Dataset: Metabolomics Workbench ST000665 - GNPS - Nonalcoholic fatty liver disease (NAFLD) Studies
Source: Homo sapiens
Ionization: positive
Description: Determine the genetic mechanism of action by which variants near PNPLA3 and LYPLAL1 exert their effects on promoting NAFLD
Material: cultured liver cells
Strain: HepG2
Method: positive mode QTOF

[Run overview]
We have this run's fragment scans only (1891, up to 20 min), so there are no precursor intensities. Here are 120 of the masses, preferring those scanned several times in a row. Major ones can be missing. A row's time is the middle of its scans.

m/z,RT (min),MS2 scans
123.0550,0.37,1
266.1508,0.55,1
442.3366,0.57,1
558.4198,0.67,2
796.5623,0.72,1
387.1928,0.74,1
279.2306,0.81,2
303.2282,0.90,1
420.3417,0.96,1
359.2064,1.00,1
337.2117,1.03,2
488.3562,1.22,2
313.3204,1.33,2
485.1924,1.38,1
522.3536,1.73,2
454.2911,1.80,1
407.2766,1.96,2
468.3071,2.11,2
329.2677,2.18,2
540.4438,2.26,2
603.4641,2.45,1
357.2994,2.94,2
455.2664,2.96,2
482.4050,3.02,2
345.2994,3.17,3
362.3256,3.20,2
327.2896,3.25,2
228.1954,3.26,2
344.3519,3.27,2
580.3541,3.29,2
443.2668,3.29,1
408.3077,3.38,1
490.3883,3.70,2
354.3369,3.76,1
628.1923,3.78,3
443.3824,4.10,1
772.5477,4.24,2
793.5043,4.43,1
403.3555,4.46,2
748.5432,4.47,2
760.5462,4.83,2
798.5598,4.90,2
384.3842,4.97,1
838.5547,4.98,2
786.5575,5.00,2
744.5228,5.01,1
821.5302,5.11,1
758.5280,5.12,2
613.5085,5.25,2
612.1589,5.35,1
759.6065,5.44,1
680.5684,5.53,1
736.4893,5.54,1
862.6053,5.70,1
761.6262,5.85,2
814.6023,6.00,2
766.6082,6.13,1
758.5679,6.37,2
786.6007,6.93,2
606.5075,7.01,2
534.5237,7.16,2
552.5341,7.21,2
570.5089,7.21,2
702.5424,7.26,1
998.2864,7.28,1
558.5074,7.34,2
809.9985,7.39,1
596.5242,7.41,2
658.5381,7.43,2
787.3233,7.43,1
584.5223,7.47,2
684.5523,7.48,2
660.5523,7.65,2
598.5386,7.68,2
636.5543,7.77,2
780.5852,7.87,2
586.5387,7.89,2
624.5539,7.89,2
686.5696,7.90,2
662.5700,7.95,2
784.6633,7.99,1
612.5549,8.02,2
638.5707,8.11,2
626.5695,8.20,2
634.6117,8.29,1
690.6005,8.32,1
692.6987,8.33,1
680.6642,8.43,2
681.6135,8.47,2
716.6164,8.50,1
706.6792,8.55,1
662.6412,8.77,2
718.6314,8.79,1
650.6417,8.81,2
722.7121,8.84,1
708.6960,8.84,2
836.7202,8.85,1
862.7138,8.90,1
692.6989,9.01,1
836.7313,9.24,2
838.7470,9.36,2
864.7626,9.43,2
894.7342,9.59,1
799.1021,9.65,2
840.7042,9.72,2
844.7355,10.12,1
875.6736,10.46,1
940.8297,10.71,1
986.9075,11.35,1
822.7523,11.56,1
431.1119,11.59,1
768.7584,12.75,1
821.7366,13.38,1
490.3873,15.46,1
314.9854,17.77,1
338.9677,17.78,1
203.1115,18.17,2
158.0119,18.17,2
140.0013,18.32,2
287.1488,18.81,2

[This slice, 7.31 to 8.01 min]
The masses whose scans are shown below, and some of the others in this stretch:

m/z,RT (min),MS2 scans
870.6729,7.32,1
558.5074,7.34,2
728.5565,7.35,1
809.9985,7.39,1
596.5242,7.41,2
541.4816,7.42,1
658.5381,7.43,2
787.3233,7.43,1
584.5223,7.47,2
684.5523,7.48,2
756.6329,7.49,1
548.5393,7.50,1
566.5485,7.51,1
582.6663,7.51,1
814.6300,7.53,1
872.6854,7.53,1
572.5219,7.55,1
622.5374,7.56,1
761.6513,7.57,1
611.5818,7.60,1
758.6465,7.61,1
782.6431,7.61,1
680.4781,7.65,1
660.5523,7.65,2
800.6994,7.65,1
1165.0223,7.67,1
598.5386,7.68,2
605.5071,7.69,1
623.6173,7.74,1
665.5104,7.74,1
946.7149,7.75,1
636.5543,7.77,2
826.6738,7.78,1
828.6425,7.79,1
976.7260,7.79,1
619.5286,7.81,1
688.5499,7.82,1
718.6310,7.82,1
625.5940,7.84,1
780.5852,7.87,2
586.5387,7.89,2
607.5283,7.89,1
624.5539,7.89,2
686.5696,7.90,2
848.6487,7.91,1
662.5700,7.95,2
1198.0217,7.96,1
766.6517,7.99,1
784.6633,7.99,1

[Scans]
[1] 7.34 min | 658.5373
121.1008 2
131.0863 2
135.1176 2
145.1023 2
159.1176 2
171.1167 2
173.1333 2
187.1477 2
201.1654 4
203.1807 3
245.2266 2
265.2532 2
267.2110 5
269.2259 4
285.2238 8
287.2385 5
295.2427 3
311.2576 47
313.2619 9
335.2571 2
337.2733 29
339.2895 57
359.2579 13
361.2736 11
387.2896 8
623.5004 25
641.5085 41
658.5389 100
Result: Level 3: DG 38:6 | C41H68O5 | [M+NH4]+.
Peak assignments:
- 658.5389: C41H72NO5+ precursor
- 623.5004: C41H67O4+
- 387.2896: C25H39O3+
- 361.2736: C23H37O3+
- 359.2579: C23H35O3+
- 339.2895: C21H39O3+
- 337.2733: C21H37O3+
- 311.2576: C19H35O3+
- 295.2427: C22H31+
- 287.2385: C20H31O+
- 269.2259: C20H29+
- 267.2110: C20H27+
- 203.1807: C15H23+

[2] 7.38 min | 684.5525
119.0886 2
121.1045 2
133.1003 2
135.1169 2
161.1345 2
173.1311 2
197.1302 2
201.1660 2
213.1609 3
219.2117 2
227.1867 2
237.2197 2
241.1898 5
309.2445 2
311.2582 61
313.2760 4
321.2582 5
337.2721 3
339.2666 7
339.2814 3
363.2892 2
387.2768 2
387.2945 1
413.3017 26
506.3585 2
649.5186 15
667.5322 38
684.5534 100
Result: [M+NH4]+ of DG 16:1_24:6, C43H70O5 (rule-based lipid annotation). Chain lengths come from the fragments; sn-positions and double-bond positions are open.
Peak assignments:
- 684.5534: C43H74NO5+ precursor
- 667.5322: C43H71O5+
- 649.5186: C43H69O4+
- 339.2666: C24H35O+
- 337.2721: C21H37O3+
- 321.2582: C24H33+
- 311.2582: C19H35O3+

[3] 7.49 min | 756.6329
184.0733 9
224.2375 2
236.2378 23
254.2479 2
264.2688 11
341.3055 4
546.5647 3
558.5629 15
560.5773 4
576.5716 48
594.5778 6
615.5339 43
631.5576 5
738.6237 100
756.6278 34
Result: C44H86NO8+; most likely C44H85NO8 as [M+H]+. No structure assigned. Estimated probability 0.96. Class: Sphingolipids.
Peak assignments:
- 756.6278: C44H86NO8+ precursor
- 738.6237: C44H84NO7+
- 576.5716: C38H74NO2+
- 558.5629: C38H72NO+
- 264.2688: C18H34N+
- 236.2378: C16H30N+

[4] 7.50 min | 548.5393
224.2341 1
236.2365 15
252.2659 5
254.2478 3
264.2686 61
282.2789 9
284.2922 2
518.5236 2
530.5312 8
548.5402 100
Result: Ion formula C36H70NO2+; adduct and structure open. Estimated probability 1.00. Class: Sphingolipids.
Peak assignments:
- 548.5402: C36H70NO2+ precursor
- 530.5312: C36H68NO+
- 282.2789: C18H36NO+
- 264.2686: C18H34N+
- 254.2478: C16H32NO+
- 236.2365: C16H30N+

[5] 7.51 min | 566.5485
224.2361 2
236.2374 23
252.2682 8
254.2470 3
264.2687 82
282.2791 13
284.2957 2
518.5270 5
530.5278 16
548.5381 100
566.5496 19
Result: Fragments are those of a ceramide. Mass fits Cer 18:1;O2/18:0, C36H71NO3, as [M+H]+.
Peak assignments:
- 566.5496: C36H72NO3+ precursor
- 548.5381: C36H70NO2+
- 530.5278: C36H68NO+
- 518.5270: C35H68NO+
- 282.2791: C18H36NO+
- 264.2687: C18H34N+
- 252.2682: C17H34N+
- 236.2374: C16H30N+

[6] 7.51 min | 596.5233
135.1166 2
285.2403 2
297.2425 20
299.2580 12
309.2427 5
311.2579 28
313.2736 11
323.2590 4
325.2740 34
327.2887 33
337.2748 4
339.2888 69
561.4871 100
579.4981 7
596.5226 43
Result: DG 33:2, C36H66O5, [M+NH4]+; diacylglycerol by its class-specific fragments. Only the total of carbons and double bonds is known.
Peak assignments:
- 596.5226: C36H70NO5+ precursor
- 579.4981: C36H67O5+
- 561.4871: C36H65O4+
- 339.2888: C21H39O3+
- 337.2748: C21H37O3+
- 327.2887: C20H39O3+
- 325.2740: C20H37O3+
- 313.2736: C19H37O3+
- 311.2579: C19H35O3+
- 309.2427: C19H33O3+
- 299.2580: C18H35O3+
- 297.2425: C18H33O3+

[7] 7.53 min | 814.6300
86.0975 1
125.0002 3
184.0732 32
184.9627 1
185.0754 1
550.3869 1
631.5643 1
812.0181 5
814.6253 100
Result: PC 38:2, C46H88NO8P, [M+H]+; phosphatidylcholine by its class-specific fragments.
Peak assignments:
- 814.6253: C46H89NO8P+ precursor
- 184.0732: C5H15NO4P+
- 125.0002: C2H6O4P+

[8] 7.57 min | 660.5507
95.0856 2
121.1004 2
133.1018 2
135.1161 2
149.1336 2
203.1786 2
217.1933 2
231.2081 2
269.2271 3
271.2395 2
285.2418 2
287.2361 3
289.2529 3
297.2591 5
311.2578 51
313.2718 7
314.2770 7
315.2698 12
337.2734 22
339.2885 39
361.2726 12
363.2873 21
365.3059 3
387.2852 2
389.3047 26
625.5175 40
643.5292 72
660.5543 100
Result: Level 3: DG 38:5 | C41H70O5 | [M+NH4]+.
Peak assignments:
- 660.5543: C41H74NO5+ precursor
- 643.5292: C41H71O5+
- 625.5175: C41H69O4+
- 389.3047: C25H41O3+
- 361.2726: C23H37O3+
- 339.2885: C21H39O3+
- 337.2734: C21H37O3+
- 315.2698: C22H35O+
- 311.2578: C19H35O3+
- 297.2591: C22H33+
- 289.2529: C20H33O+
- 287.2361: C20H31O+

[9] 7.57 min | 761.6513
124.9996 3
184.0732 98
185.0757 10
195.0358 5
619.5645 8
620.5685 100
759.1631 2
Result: SM 38:0;O2, C43H89N2O6P, [M+H]+; sphingomyelin by its class-specific fragments.
Peak assignments:
- 184.0732: C5H15NO4P+

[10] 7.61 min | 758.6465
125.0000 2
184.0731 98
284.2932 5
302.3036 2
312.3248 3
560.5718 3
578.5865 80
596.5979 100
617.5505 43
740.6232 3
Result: Losses from the precursor: C6H10O5 to 596.5979, C6H12O6 to 578.5865.

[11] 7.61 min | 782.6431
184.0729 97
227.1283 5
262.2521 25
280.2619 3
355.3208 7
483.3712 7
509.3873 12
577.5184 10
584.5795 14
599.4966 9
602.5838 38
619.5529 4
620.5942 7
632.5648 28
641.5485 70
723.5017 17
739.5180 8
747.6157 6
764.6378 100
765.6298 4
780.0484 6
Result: Losses from the precursor: H2O to 764.6378, C6H12O6 to 602.5838.

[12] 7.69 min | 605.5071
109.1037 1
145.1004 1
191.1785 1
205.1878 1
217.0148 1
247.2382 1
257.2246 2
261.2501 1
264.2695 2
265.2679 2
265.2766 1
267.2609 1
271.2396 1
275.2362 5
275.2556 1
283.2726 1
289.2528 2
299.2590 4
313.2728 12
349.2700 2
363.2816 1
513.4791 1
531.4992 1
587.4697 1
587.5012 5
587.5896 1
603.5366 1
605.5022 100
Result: Losses from the precursor: H2O to 587.5012. Tentative formulas, best first: C33H69N2O7+ 0.14.

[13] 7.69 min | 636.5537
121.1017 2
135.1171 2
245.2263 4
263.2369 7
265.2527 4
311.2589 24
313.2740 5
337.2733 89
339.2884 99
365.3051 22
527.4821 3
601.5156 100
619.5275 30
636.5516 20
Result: diacylglycerol; DG 18:1_18:2; C39H70O5; [M+NH4]+.
Peak assignments:
- 636.5516: C39H74NO5+ precursor
- 619.5275: C39H71O5+
- 365.3051: C23H41O3+
- 339.2884: C21H39O3+
- 337.2733: C21H37O3+
- 313.2740: C19H37O3+
- 311.2589: C19H35O3+
- 265.2527: C18H33O+
- 263.2369: C18H31O+

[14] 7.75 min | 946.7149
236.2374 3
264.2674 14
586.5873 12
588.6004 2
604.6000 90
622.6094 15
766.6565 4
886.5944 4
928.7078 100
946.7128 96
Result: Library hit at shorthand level: Hex2Cer 18:1;O2/22:0 | C52H99NO13 | [M+H]+. Class: dihexosylceramide.
Peak assignments:
- 946.7128: C52H100NO13+ precursor
- 928.7078: C52H98NO12+
- 766.6565: C46H88NO7+
- 604.6000: C40H78NO2+
- 264.2674: C18H34N+
- 236.2374: C16H30N+

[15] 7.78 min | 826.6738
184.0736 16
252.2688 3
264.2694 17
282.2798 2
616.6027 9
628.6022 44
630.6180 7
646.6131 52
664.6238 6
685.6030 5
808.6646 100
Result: C48H92NO9+; most likely C48H91NO9 as [M+H]+. No structure assigned. Estimated probability 0.99.
Peak assignments:
- 808.6646: C48H90NO8+
- 664.6238: C42H82NO4+
- 646.6131: C42H80NO3+
- 630.6180: C42H80NO2+
- 628.6022: C42H78NO2+
- 616.6027: C41H78NO2+
- 264.2694: C18H34N+

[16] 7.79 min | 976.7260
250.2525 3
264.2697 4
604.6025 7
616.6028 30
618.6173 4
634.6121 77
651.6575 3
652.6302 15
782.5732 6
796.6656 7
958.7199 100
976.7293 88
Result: Ion formula probably C53H102NO14+. Estimated probability 0.65.
Peak assignments:
- 976.7293: C53H102NO14+ precursor
- 958.7199: C53H100NO13+
- 796.6656: C47H90NO8+
- 634.6121: C41H80NO3+
- 618.6173: C41H80NO2+
- 616.6028: C41H78NO2+
- 604.6025: C40H78NO2+
- 264.2697: C18H34N+

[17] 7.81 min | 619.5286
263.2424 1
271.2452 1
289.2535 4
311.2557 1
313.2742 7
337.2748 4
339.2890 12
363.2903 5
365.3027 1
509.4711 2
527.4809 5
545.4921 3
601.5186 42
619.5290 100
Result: Elutes with scan 13, and the two masses fit one molecule, C39H70O5, as [M+NH4]+ there and [M+H]+ here. That would make the ion C39H71O5+.
Peak assignments:
- 619.5290: C39H71O5+ precursor
- 601.5186: C39H69O4+
- 545.4921: C36H65O3+
- 527.4809: C36H63O2+
- 509.4711: C36H61O+
- 363.2903: C23H39O3+
- 339.2890: C21H39O3+
- 337.2748: C21H37O3+
- 313.2742: C19H37O3+
- 289.2535: C20H33O+

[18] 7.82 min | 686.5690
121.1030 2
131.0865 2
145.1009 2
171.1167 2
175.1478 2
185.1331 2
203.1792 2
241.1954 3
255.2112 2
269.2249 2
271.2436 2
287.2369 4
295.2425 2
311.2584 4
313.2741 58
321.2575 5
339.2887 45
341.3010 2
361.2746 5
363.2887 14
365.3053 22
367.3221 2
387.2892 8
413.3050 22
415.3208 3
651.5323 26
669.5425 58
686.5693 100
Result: [M+NH4]+ of DG 40:6, C43H72O5 (rule-based lipid annotation).
Peak assignments:
- 686.5693: C43H76NO5+ precursor
- 669.5425: C43H73O5+
- 651.5323: C43H71O4+
- 415.3208: C27H43O3+
- 413.3050: C27H41O3+
- 387.2892: C25H39O3+
- 365.3053: C23H41O3+
- 363.2887: C23H39O3+
- 361.2746: C23H37O3+
- 339.2887: C21H39O3+
- 321.2575: C24H33+
- 313.2741: C19H37O3+
- 311.2584: C19H35O3+
- 287.2369: C20H31O+
- 241.1954: C18H25+
- 203.1792: C15H23+

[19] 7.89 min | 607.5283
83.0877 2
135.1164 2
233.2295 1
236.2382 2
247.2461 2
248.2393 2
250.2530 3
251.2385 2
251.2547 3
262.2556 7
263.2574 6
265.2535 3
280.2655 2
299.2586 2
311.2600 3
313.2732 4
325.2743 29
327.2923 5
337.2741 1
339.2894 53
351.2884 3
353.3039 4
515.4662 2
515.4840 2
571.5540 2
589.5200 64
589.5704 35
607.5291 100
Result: C38H71O5+; most likely C38H70O5 as [M+H]+. No structure assigned. Estimated probability 0.99. Class: Glycerolipids.
Peak assignments:
- 607.5291: C38H71O5+ precursor
- 589.5200: C38H69O4+
- 353.3039: C22H41O3+
- 339.2894: C21H39O3+
- 325.2743: C20H37O3+
- 313.2732: C19H37O3+
- 311.2600: C19H35O3+
- 265.2535: C18H33O+

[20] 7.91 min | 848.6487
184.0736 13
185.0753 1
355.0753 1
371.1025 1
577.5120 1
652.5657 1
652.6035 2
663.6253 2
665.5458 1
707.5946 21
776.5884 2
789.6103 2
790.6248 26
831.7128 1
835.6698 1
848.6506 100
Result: ether phosphatidylcholine; PC O-42:6; C50H90NO7P; [M+H]+.
Peak assignments:
- 848.6506: C50H91NO7P+ precursor
- 790.6248: C48H87O6P+•
- 663.6253: C43H83O4+
- 652.6035: C44H78NO2+
- 184.0736: C5H15NO4P+

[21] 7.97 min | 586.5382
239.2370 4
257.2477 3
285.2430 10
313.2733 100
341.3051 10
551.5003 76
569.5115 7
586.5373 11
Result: Level 3: DG 16:0_16:0 | C35H68O5 | [M+NH4]+.
Peak assignments:
- 586.5373: C35H72NO5+ precursor
- 569.5115: C35H69O5+
- 341.3051: C21H41O3+
- 313.2733: C19H37O3+
- 285.2430: C17H33O3+
- 239.2370: C16H31O+

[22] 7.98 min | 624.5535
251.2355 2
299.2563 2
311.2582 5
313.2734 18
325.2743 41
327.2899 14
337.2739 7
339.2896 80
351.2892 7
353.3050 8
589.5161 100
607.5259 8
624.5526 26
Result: Comes out with scan 19, and together they fit one molecule, C38H70O5, as [M+H]+ there and [M+NH4]+ here. The fragments point to diacylglycerol: DG 17:1_18:1, C38H70O5, [M+NH4]+.
Peak assignments:
- 624.5526: C38H74NO5+ precursor
- 589.5161: C38H69O4+
- 353.3050: C22H41O3+
- 351.2892: C22H39O3+
- 339.2896: C21H39O3+
- 337.2739: C21H37O3+
- 327.2899: C20H39O3+
- 325.2743: C20H37O3+
- 313.2734: C19H37O3+
- 311.2582: C19H35O3+

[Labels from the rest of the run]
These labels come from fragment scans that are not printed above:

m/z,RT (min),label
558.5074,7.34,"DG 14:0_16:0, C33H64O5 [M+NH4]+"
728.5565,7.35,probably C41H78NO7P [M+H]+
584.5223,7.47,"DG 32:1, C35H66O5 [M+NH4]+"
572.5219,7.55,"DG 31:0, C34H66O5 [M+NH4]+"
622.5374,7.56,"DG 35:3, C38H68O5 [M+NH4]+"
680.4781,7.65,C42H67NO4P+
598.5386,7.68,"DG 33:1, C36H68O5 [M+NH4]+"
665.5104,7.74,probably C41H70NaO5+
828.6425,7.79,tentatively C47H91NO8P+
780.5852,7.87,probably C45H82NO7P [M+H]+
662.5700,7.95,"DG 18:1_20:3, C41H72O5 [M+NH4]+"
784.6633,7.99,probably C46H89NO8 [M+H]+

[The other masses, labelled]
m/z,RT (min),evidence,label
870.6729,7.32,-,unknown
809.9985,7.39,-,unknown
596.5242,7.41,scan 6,"DG 33:2, C36H66O5 [M+NH4]+"
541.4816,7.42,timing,probably [M+H]+ of the molecule that gives 558.5074 (DG 14:0_16:0)
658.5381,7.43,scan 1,"DG 38:6, C41H68O5 [M+NH4]+"
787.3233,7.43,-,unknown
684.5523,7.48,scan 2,"DG 16:1_24:6, C43H70O5 [M+NH4]+"
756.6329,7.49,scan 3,probably C44H85NO8 [M+H]+
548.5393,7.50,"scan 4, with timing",probably [M+H-H2O]+ of the molecule that gives 566.5485 (Cer 18:1;O2/18:0)
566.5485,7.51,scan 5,"Cer 18:1;O2/18:0, C36H71NO3 [M+H]+"
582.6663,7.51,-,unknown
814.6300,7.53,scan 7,"PC 38:2, C46H88NO8P [M+H]+"
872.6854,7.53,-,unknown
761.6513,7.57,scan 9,"SM 38:0;O2, C43H89N2O6P [M+H]+"
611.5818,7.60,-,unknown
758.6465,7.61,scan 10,unknown
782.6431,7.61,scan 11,unknown
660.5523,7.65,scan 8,"DG 38:5, C41H70O5 [M+NH4]+"
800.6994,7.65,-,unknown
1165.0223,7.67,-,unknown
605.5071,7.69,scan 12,unknown
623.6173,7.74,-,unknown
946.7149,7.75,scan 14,"putatively Hex2Cer 18:1;O2/22:0, C52H99NO13 [M+H]+"
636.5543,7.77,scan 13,"DG 18:1_18:2, C39H70O5 [M+NH4]+"
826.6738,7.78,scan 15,probably C48H91NO9 [M+H]+
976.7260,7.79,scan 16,tentatively C53H102NO14+
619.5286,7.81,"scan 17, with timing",probably [M+H]+ of the molecule that gives 636.5543 (DG 18:1_18:2)
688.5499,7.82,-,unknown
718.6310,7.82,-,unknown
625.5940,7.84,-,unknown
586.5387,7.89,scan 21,"DG 16:0_16:0, C35H68O5 [M+NH4]+"
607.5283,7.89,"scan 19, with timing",probably [M+H]+ of the molecule that gives 624.5539 (DG 17:1_18:1)
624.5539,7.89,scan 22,"DG 17:1_18:1, C38H70O5 [M+NH4]+"
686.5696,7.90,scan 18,"DG 40:6, C43H72O5 [M+NH4]+"
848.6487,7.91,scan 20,"PC O-42:6, C50H90NO7P [M+H]+"
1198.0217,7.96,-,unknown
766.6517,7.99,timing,probably [M+H-H2O]+ of the molecule that gives 784.6633 (C46H89NO8)

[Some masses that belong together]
- At 7.34 min, 2 masses probably come from one molecule, DG 14:0_16:0 (C33H64O5): 558.5074 [M+NH4]+ and 541.4816 [M+H]+.
- At 7.51 min, 2 masses probably come from one molecule, Cer 18:1;O2/18:0 (C36H71NO3): 566.5485 [M+H]+ and 548.5393 [M+H-H2O]+.
- At 7.77 min, 2 masses probably come from one molecule, DG 18:1_18:2 (C39H70O5): 636.5543 [M+NH4]+ and 619.5286 [M+H]+.
- At 7.89 min, 2 masses probably come from one molecule, DG 17:1_18:1 (C38H70O5): 624.5539 [M+NH4]+ and 607.5283 [M+H]+.
- At 7.99 min, 2 masses probably come from one molecule, C46H89NO8: 784.6633 [M+H]+ and 766.6517 [M+H-H2O]+.